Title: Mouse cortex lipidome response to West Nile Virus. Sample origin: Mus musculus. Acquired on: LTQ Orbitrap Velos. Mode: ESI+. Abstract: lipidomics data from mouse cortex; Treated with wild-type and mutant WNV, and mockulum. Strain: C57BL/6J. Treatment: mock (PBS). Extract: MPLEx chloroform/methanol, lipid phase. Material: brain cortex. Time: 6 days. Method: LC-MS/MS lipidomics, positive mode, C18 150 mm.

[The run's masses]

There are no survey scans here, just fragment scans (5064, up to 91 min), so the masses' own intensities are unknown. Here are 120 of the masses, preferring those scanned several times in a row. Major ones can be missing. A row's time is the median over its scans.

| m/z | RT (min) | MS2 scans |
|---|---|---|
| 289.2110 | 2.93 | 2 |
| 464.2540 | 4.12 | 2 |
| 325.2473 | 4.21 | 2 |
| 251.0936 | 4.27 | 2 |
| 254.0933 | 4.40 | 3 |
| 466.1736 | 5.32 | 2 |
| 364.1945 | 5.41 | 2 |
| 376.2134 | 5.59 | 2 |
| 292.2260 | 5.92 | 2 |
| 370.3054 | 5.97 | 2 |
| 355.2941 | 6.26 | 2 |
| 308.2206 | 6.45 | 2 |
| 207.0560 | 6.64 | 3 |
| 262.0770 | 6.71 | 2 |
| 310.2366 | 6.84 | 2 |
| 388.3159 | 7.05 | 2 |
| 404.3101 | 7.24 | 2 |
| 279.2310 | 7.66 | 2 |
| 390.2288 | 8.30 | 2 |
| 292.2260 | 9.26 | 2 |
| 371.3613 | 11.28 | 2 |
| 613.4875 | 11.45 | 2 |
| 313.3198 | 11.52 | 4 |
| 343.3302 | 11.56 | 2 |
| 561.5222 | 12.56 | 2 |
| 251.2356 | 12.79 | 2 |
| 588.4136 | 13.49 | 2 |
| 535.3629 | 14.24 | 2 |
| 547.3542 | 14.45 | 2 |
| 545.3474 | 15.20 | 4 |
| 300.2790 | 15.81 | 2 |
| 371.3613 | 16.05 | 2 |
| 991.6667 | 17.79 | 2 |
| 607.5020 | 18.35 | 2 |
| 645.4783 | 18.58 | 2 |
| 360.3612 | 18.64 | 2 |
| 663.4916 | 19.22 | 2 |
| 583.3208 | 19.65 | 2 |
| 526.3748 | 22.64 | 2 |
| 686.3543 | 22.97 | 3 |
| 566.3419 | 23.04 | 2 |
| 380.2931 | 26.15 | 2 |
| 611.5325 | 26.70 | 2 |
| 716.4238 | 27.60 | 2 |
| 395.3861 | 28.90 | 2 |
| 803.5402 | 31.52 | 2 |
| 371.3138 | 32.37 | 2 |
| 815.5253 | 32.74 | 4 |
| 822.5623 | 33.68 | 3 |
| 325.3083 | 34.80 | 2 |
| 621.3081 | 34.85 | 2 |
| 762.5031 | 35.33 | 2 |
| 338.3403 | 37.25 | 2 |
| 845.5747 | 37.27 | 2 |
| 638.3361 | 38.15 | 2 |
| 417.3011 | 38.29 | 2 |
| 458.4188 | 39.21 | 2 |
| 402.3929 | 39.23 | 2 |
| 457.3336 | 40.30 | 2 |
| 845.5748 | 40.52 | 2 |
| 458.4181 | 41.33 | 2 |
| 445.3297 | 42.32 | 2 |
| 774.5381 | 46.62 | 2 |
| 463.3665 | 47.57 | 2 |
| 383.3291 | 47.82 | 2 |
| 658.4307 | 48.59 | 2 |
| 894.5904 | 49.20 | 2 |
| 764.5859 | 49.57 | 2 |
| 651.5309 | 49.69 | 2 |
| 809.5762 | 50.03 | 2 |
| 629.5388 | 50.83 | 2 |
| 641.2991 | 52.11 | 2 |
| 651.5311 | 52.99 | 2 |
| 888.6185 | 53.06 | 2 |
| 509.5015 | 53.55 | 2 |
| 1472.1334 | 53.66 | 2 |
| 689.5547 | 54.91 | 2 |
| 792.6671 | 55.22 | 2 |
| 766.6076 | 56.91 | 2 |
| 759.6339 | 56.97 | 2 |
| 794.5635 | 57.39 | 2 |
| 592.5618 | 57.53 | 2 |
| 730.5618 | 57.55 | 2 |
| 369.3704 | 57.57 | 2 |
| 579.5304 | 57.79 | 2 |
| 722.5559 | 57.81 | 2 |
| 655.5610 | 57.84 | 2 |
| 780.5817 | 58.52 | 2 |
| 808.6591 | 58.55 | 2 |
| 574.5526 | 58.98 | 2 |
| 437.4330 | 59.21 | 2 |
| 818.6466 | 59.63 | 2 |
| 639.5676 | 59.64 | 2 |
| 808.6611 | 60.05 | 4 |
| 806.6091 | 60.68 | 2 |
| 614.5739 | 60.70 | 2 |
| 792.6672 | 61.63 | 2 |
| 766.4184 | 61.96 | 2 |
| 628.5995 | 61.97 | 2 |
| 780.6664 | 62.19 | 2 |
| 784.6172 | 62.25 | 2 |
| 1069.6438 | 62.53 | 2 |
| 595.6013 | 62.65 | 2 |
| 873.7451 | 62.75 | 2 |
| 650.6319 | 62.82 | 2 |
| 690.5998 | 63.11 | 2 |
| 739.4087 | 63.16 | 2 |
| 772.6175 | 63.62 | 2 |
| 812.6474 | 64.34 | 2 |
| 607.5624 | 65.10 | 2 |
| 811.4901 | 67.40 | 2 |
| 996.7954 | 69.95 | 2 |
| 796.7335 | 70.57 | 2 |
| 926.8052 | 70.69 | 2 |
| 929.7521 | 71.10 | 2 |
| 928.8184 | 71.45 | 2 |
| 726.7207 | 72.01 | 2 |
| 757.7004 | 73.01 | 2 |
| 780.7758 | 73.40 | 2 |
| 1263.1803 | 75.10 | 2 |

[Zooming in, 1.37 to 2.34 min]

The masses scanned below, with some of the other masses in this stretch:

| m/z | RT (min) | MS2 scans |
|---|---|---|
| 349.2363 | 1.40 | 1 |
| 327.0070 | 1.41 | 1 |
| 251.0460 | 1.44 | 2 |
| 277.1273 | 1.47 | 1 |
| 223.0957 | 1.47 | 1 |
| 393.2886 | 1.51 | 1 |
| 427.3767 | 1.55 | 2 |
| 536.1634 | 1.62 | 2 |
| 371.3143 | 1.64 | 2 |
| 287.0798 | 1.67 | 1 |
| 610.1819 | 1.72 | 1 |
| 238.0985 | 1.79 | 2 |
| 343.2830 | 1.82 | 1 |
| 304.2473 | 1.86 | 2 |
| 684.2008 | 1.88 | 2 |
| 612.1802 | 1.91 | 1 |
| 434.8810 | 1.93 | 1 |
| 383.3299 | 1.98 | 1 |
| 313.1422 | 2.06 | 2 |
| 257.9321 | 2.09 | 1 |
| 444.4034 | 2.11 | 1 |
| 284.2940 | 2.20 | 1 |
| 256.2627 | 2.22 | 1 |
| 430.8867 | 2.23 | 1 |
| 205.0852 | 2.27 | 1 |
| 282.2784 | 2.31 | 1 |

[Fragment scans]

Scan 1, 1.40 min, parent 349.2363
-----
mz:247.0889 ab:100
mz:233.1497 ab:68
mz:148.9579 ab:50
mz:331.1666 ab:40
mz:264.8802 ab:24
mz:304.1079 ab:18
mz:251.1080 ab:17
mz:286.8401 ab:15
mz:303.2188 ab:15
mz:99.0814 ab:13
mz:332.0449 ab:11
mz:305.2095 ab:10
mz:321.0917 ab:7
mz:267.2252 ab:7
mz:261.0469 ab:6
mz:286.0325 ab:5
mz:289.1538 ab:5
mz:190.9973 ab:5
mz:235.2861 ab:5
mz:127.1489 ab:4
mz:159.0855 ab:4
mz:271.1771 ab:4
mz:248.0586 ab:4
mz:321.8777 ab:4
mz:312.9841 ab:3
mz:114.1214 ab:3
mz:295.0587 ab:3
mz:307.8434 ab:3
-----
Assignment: Ion formula probably C21H33O4+. A better scan would help confirm this. Much of the strong signal is not assigned to this ion.

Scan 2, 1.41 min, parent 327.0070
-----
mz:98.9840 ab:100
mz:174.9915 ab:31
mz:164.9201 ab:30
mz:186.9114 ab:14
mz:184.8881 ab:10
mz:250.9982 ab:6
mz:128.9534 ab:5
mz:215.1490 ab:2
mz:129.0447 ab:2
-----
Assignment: Ion formula probably C9H19Cl3O4P+. Class: Organic phosphoric acids and derivatives.
Chance of each structure for C9H18Cl3O4P [M+H]+:
  Tris(1-chloro-2-propyl)phosphate, CC(CCl)OP(=O)(OC(C)CCl)OC(C)CCl 20%
  none of these 80%

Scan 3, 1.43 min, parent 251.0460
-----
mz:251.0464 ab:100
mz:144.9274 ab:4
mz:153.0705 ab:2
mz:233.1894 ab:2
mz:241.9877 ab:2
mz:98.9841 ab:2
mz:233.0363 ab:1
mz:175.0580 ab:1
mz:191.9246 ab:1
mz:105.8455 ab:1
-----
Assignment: Reads as inorganic or metal-containing ion.

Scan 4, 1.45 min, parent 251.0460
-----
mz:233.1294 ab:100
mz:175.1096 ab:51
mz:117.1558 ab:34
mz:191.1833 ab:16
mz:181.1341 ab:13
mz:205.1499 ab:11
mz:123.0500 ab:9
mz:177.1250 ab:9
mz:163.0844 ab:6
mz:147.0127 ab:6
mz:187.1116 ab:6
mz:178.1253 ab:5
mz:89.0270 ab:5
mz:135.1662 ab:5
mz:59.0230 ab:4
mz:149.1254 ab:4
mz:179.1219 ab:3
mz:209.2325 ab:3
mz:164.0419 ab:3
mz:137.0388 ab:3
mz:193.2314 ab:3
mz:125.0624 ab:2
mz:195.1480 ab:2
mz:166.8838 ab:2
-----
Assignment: Reads as inorganic or metal-containing ion. A better scan would help confirm this.

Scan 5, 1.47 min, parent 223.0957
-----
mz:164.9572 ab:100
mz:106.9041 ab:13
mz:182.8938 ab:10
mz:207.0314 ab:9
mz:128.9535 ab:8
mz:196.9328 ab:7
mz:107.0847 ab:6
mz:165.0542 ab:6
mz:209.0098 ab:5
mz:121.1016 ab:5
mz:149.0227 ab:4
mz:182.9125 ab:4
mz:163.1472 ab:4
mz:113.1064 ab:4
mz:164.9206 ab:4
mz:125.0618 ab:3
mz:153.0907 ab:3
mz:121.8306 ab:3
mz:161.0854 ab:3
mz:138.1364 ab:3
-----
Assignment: Ion formula probably C12H15O4+. This spectrum alone may not be enough to confirm it. Much of the strong signal is not assigned to this ion.

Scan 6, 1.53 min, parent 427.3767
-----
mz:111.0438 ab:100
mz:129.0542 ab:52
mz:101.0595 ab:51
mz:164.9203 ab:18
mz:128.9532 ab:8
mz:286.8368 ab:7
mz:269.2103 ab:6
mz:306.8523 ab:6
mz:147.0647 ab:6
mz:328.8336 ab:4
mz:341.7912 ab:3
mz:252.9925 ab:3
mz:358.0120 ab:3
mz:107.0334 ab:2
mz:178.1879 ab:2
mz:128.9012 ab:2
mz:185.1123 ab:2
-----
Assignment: Likely formula C26H50O4 ([M+H]+, ion C26H51O4+). Class: Fatty Acyls.
Assigned peaks:
  269.2103 C16H29O3+
  147.0647 C6H11O4+
  129.0542 C6H9O3+
  111.0438 C6H7O2+
  101.0595 C5H9O2+
Chance of each structure for C26H50O4 [M+H]+:
  bis(8-methylnonyl) hexanedioate, CC(C)CCCCCCCOC(=O)CCCCC(=O)OCCCCCCCC(C)C 21%
  didecyl hexanedioate, CCCCCCCCCCOC(=O)CCCCC(=O)OCCCCCCCCCC 8%
  bis(5-methyl-2-propan-2-ylhexyl) hexanedioate, CC(C)CCC(COC(=O)CCCCC(=O)OCC(CCC(C)C)C(C)C)C(C)C 3%
  none of these 68%

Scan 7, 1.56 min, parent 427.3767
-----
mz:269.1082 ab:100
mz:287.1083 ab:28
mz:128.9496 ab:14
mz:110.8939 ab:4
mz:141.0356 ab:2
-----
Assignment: Composition C26H51O4+; not identified further. A better scan would help confirm this. Much of the strong signal is not assigned to this ion.

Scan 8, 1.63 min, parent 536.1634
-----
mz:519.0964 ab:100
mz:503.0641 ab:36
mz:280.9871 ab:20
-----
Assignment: Reads as siloxane background ion. A better scan would help confirm this.

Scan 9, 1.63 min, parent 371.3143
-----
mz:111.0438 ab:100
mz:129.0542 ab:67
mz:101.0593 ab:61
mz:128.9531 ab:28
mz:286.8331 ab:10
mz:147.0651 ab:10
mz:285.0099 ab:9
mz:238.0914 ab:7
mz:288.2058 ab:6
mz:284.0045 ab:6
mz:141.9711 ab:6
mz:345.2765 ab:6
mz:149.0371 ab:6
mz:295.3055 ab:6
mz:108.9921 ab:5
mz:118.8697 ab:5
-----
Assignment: Tentatively Di(2-ethylhexyl) adipate, CCCCC(CC)COC(=O)CCCCC(=O)OCC(CC)CCCC (C22H42O4, [M+H]+). Class: Fatty Acyls.
Assigned peaks:
  147.0651 C6H11O4+
  129.0542 C6H9O3+
  111.0438 C6H7O2+
  101.0593 C5H9O2+
Chance of each structure for C22H42O4 [M+H]+:
  Di(2-ethylhexyl) adipate, CCCCC(CC)COC(=O)CCCCC(=O)OCC(CC)CCCC 54%
  Dioctyl adipate, CCCCCCCCOC(=O)CCCCC(=O)OCCCCCCCC 10%
  none of these 36%

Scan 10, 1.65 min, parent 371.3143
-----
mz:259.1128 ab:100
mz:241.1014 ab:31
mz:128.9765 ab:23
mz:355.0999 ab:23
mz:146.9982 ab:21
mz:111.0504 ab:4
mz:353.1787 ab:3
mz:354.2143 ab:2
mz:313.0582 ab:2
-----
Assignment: Composition C22H43O4+; not identified further. A better scan would help confirm this. Much of the strong signal is not assigned to this ion.

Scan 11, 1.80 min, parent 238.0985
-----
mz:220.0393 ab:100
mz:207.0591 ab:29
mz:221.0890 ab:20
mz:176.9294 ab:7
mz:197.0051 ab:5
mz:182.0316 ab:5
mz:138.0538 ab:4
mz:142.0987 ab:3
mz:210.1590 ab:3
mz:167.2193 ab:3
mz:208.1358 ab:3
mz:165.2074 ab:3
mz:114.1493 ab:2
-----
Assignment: Composition C13H17ClNO+; not identified further. A better scan would help confirm this. Much of the strong signal is not assigned to this ion.

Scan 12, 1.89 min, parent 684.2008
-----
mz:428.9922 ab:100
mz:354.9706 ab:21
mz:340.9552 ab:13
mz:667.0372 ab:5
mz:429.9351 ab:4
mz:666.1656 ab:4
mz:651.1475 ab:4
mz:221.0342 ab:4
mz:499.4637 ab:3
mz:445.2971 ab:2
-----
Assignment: Reads as siloxane background ion. A better scan would help confirm this.

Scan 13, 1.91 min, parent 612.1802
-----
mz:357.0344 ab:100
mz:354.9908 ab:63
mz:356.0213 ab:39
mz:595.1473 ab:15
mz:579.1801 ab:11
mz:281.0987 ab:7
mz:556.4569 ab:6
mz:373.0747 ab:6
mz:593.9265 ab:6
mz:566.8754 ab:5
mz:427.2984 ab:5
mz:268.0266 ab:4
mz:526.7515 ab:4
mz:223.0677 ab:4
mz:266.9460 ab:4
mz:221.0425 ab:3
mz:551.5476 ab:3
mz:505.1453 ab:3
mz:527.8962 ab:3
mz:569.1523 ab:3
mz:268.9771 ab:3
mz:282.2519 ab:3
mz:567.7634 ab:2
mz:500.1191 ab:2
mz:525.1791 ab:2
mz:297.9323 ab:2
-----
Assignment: Reads as siloxane background ion. A better scan would help confirm this.

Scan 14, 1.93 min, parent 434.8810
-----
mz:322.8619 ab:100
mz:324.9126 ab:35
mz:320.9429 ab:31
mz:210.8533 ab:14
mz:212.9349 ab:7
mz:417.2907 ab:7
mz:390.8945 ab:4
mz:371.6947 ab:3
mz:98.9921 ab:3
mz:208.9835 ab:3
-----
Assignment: Reads as inorganic or metal-containing ion.

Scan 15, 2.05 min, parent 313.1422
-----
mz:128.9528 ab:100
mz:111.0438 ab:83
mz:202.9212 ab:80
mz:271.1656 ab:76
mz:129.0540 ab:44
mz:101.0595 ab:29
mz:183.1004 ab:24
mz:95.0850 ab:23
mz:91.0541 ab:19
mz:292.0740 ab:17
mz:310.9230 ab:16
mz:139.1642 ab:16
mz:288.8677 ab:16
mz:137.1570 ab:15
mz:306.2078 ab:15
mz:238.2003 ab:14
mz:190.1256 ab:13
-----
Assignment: Ion formula probably C19H21O4+. A better scan would help confirm this.

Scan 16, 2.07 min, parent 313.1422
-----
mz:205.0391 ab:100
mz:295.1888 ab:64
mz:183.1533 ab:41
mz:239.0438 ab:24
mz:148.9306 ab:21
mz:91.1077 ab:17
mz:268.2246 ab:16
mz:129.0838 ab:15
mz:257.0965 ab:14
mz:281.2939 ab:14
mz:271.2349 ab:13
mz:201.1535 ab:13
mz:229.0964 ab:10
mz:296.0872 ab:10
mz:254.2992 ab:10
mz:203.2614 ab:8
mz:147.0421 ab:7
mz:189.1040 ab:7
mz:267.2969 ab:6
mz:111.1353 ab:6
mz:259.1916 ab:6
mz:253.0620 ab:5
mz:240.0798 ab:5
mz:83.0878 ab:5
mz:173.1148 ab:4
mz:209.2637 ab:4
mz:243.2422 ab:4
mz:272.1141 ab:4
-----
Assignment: Ion formula probably C19H21O4+. A better scan would help confirm this. Much of the strong signal is not assigned to this ion.

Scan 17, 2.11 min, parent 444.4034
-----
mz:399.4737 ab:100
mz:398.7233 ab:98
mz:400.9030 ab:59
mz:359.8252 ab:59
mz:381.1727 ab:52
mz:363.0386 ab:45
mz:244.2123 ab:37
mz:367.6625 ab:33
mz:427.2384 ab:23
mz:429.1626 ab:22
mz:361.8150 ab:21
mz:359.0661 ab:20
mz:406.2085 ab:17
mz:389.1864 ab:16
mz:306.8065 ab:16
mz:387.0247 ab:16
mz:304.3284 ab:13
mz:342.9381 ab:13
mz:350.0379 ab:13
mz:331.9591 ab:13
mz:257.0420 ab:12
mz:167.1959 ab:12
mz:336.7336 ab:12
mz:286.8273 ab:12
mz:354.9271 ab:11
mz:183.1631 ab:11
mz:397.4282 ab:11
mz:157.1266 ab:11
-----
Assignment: Ion formula probably C26H54NO4+. A better scan would help confirm this. Much of the strong signal is not assigned to this ion.

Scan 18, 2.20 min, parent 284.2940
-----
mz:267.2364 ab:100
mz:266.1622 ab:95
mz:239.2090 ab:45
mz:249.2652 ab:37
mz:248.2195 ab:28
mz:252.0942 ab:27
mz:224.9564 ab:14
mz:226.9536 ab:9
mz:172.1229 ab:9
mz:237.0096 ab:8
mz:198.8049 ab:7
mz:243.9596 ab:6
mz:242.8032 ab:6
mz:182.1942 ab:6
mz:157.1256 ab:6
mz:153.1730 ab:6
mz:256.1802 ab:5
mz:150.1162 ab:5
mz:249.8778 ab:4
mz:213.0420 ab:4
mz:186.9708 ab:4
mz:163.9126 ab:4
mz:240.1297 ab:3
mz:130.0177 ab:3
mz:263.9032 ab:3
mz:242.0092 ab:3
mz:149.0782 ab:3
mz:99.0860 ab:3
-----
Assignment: Ion formula probably C18H38NO+. Much of the strong signal is not assigned to this ion.

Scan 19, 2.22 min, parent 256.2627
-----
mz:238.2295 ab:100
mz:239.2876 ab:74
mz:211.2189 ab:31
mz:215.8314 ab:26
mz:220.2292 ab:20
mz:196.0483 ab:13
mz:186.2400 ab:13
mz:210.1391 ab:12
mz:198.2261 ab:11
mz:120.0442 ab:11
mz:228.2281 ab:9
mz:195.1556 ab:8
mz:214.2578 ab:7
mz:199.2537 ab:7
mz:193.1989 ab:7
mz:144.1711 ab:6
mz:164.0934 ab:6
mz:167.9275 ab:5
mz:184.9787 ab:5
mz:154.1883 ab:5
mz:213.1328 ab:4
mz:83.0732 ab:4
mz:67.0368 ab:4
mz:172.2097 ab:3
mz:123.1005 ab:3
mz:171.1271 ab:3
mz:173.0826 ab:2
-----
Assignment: Ion formula probably C16H34NO+. Much of the strong signal is not assigned to this ion.

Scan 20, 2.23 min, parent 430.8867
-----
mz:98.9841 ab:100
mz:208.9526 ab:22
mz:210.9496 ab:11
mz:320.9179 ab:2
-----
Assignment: Reads as inorganic or metal-containing ion.

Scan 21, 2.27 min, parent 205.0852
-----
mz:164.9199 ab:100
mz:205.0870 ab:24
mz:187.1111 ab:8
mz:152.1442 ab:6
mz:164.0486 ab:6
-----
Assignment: Reads as inorganic or metal-containing ion. A better scan would help confirm this.

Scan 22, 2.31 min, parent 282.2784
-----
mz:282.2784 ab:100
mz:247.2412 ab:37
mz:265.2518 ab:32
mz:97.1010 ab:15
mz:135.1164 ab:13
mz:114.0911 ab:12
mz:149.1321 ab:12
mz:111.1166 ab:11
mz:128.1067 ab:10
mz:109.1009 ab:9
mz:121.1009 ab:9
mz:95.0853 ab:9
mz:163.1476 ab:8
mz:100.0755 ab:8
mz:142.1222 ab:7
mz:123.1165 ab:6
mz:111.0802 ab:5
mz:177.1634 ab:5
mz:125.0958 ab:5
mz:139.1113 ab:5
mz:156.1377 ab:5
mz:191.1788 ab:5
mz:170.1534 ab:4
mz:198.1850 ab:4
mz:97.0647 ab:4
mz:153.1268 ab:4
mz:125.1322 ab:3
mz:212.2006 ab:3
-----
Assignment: A weak lead: FA 18:1 amide, C18H35NO, [M+H]+.
Assigned peaks:
  282.2784 C18H36NO+ (precursor)
  265.2518 C18H33O+ loss of NH3
  247.2412 C18H31+ loss of H2O + NH3
  212.2006 C13H26NO+ loss of C5H10
  198.1850 C12H24NO+ loss of C6H12
  170.1534 C10H20NO+
  156.1377 C9H18NO+
  153.1268 C10H17O+
  149.1321 C11H17+
  142.1222 C8H16NO+
  139.1113 C9H15O+
  135.1164 C10H15+
  128.1067 C7H14NO+
  125.1322 C9H17+
  125.0958 C8H13O+
  123.1165 C9H15+
  121.1009 C9H13+
  114.0911 C6H12NO+
  111.1166 C8H15+
  111.0802 C7H11O+
  109.1009 C8H13+
  100.0755 C5H10NO+
  97.1010 C7H13+
  97.0647 C6H9O+
  95.0853 C7H11+

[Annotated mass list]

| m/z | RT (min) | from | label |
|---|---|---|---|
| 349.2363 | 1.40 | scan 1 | tentatively C21H33O4+ (the spectrum may be mixed) |
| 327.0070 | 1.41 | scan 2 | tentatively C9H19Cl3O4P+ |
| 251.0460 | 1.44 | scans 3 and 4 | probably an inorganic or metal-containing ion |
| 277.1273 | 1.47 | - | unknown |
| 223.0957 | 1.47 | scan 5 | tentatively C12H15O4+ (the spectrum may be mixed) |
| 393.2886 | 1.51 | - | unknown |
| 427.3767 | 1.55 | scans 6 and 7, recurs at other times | probably C26H50O4 [M+H]+ (perhaps background, or a peak's tail) |
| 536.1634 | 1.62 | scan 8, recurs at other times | probably a siloxane background ion (perhaps background, or a peak's tail) |
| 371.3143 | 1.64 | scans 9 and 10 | tentatively Di(2-ethylhexyl) adipate, C22H42O4 [M+H]+, usually a lab contaminant |
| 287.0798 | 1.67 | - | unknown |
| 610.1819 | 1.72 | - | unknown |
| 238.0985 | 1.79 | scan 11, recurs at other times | probably C13H17ClNO+ (the spectrum may be mixed) (perhaps background, or a peak's tail) |
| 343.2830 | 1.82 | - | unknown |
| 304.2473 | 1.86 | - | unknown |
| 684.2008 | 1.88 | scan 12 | probably a siloxane background ion |
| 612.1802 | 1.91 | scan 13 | probably a siloxane background ion |
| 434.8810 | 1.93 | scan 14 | probably an inorganic or metal-containing ion |
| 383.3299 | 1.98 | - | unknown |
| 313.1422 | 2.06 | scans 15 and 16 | tentatively C19H21O4+ |
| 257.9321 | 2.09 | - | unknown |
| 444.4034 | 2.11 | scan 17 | tentatively C26H54NO4+ (the spectrum may be mixed) |
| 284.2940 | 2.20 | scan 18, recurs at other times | tentatively C18H38NO+ (the spectrum may be mixed) (perhaps background, or a peak's tail) |
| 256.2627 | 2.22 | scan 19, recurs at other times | tentatively C16H34NO+ (the spectrum may be mixed) (perhaps background, or a peak's tail) |
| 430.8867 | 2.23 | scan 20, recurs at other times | probably an inorganic or metal-containing ion (perhaps background, or a peak's tail) |
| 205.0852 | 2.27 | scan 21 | probably an inorganic or metal-containing ion |
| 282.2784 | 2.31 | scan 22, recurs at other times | tentatively FA 18:1 amide, C18H35NO [M+H]+, usually a lab contaminant (perhaps background, or a peak's tail) |